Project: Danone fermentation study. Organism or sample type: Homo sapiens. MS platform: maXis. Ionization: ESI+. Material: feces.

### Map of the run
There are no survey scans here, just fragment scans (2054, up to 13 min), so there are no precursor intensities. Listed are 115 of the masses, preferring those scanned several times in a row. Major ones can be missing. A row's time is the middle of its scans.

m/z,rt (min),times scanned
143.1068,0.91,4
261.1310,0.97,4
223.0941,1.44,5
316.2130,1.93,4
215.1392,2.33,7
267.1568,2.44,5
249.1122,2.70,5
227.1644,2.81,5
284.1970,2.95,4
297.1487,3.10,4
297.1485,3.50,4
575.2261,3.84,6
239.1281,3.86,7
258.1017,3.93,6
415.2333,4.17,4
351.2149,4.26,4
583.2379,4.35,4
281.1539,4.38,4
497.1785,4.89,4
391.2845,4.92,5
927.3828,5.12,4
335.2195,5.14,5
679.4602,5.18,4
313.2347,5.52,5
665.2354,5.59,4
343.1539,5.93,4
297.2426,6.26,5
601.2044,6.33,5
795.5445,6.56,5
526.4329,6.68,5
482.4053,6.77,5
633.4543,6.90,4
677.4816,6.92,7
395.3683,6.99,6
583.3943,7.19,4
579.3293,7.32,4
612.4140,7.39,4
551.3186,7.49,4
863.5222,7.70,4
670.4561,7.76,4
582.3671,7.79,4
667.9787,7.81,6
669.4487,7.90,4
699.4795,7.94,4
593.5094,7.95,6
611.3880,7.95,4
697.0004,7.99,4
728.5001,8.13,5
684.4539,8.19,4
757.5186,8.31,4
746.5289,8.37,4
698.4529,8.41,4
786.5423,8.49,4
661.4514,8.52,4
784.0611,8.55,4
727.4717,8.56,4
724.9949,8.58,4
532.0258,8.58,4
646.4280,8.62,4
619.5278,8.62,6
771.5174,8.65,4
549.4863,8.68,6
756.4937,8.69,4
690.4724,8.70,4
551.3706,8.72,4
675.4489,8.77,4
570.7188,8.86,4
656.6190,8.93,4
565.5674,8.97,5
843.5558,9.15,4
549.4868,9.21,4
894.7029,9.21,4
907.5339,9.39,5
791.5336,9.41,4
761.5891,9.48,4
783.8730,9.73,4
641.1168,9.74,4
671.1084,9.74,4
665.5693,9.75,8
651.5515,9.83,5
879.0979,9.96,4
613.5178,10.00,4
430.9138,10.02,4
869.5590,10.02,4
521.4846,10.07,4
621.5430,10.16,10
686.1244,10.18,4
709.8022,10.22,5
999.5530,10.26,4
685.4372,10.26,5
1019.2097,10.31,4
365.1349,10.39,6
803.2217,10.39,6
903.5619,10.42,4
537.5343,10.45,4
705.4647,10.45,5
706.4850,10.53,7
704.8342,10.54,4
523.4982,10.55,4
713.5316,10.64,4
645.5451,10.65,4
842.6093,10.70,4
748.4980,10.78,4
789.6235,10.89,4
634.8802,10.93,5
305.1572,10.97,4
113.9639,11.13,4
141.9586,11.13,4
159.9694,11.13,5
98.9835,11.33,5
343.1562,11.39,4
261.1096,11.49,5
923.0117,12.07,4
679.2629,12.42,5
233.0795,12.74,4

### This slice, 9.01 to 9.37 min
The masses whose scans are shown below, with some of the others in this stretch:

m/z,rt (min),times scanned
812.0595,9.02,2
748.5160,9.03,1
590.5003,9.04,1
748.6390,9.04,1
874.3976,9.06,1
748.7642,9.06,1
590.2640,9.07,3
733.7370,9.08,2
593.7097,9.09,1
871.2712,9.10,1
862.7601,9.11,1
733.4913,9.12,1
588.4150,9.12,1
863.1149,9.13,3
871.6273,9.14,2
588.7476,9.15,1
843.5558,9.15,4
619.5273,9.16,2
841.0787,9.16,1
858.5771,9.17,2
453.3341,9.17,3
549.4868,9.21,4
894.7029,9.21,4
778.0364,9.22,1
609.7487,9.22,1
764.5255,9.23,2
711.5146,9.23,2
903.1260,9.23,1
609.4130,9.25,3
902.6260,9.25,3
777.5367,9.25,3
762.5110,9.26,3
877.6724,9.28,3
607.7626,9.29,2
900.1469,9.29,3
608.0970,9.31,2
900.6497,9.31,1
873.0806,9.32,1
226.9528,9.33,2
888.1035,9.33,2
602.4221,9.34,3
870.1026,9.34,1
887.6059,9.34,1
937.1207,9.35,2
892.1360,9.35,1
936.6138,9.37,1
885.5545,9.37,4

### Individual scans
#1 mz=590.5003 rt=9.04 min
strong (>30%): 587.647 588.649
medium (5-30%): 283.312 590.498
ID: Likely inorganic or metal-containing ion.

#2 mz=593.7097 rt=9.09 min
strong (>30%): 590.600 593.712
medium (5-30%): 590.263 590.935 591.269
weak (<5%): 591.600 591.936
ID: Likely inorganic or metal-containing ion.

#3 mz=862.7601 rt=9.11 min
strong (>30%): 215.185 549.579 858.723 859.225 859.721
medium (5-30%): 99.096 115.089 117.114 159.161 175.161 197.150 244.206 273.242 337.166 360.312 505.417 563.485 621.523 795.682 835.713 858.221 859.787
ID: By mass alone: 159.161 C7H19N4+, 117.114 C4H13N4+.

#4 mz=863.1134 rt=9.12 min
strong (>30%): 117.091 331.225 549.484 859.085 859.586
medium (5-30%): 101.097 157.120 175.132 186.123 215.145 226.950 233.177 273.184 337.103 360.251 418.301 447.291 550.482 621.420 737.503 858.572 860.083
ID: By mass alone: 101.097 C6H13O+.

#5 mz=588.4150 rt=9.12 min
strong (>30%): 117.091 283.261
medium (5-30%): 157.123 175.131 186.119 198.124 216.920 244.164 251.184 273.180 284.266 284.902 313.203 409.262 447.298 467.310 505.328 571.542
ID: By mass alone: 157.123 C9H17O2+, 117.091 C6H13O2+.

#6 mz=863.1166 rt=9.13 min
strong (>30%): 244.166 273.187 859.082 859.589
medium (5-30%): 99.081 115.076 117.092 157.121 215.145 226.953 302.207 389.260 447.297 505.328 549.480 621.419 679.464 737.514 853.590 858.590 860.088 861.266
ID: By mass alone: 99.081 C6H11O+.

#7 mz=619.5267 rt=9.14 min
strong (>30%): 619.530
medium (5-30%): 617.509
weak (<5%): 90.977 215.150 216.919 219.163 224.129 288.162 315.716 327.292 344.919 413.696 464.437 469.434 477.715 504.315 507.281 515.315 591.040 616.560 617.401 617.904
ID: Tentative composition C39H71O5+. This scan alone may not settle the call.

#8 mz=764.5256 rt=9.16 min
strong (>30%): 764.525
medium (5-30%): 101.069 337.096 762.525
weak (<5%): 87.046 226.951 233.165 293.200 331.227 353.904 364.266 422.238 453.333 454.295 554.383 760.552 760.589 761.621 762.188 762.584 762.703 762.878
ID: Tentative composition C43H75NO8P+. This scan alone may not settle the call.

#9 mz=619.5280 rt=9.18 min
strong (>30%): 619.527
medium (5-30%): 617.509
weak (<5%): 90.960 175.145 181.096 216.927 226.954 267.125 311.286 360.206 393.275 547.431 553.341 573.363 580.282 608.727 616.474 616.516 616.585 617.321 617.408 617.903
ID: Tentative composition C39H71O5+. This scan alone may not settle the call.

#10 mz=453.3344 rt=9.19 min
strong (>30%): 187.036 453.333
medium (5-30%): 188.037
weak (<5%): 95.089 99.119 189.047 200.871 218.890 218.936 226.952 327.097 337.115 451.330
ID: Tentative composition C30H45O3+. This scan alone may not settle the call.

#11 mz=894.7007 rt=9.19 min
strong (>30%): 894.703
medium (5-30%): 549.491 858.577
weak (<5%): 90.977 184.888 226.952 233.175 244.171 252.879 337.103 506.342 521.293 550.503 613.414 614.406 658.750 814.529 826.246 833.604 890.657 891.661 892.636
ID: Ion formula C50H97NNaO10+; adduct and structure open. Another ion of the same compound would help confirm this.

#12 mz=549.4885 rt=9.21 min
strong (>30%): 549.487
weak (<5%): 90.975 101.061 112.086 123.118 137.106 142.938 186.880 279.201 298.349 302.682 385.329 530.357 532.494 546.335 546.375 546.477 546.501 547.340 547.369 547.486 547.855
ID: By mass alone: 137.106 C8H13N2+, 112.086 C5H10N3+.

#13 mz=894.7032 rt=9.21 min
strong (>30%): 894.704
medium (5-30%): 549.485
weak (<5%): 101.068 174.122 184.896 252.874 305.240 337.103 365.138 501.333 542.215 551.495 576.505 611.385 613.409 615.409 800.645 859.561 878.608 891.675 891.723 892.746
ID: Tentative composition C50H97NNaO10+. Another ion of the same compound would help confirm this.

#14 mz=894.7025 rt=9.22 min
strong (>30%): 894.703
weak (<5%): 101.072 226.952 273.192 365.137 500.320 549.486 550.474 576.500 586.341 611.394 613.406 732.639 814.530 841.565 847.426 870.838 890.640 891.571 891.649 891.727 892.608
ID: Tentative composition C50H97NNaO10+. Another ion of the same compound would help confirm this.

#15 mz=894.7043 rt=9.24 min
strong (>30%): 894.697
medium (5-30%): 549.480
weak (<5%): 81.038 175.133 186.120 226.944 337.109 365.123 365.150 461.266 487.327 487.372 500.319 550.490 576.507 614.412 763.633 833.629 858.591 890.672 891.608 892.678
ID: Tentative composition C50H97NNaO10+. Another ion of the same compound would help confirm this.

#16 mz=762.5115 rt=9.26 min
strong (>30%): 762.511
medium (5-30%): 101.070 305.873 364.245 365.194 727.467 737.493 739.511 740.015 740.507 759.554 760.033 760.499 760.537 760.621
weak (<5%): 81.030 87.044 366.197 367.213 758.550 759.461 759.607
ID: By mass alone: 101.070 C4H9N2O+, 87.044 C4H7O2+.

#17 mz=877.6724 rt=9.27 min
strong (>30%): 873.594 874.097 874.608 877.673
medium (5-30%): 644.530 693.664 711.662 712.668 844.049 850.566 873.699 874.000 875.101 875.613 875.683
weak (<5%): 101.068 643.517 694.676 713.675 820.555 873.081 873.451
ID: Ion formula C50H94NaO10+; adduct and structure open. Another ion of the same compound would help confirm this. Some main peaks are unassigned, so the spectrum may be mixed.

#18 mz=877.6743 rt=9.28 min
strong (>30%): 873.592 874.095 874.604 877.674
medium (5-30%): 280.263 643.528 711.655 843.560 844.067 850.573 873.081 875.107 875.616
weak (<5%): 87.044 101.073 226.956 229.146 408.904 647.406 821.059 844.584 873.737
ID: Ion formula C50H94NaO10+; adduct and structure open. Another ion of the same compound would help confirm this. Some main peaks are unassigned, so the spectrum may be mixed.

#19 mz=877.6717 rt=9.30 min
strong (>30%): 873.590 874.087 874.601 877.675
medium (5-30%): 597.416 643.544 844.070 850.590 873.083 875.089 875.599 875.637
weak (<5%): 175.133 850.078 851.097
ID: Tentative composition C50H94NaO10+. Another ion of the same compound would help confirm this. Some main peaks are unassigned, so the spectrum may be mixed.

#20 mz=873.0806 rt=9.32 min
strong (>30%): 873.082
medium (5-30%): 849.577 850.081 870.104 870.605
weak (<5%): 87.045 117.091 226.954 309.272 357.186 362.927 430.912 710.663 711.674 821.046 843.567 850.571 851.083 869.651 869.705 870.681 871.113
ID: By mass alone: 117.091 C6H13O2+, 87.045 C4H7O2+.

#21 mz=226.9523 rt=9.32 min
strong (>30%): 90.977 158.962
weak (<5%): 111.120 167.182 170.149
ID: Likely salt cluster ion.

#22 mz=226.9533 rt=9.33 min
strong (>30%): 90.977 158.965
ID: Likely salt cluster ion.

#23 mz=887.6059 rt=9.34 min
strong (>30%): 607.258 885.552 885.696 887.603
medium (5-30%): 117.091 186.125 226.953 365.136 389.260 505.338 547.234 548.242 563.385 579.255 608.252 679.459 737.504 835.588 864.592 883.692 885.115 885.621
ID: By mass alone: 117.091 C6H13O2+.

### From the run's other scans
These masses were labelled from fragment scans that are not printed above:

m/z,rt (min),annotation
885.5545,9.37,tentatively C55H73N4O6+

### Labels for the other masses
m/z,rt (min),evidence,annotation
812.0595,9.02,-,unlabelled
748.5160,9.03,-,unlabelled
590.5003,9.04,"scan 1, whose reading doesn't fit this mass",unlabelled
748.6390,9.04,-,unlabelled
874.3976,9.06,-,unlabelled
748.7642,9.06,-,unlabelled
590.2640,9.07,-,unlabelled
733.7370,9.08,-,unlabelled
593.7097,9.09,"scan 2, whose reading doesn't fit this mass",unlabelled
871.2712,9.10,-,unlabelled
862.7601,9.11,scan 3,unlabelled
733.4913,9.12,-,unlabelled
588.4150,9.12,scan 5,unlabelled
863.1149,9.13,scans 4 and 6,unlabelled
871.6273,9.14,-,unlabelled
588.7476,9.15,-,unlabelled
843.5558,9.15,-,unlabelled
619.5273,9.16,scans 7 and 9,tentatively C39H71O5+
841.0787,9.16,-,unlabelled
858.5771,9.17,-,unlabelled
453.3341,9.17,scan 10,tentatively C30H45O3+
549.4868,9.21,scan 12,unlabelled
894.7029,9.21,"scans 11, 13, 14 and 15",probably C50H97NNaO10+
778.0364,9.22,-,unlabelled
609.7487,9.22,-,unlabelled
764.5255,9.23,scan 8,tentatively C43H75NO8P+
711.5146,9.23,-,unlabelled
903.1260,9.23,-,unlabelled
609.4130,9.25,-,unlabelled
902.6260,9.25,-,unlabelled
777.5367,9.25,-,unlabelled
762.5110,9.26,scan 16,unlabelled
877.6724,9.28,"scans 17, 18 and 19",probably C50H94NaO10+ (the spectrum may be mixed)
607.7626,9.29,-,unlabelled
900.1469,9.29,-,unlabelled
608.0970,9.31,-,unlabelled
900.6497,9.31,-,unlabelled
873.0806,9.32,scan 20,unlabelled
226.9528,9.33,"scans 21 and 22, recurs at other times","probably a salt cluster ion (perhaps background, or a peak's tail)"
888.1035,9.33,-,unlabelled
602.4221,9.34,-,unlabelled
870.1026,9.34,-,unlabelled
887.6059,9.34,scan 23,unlabelled
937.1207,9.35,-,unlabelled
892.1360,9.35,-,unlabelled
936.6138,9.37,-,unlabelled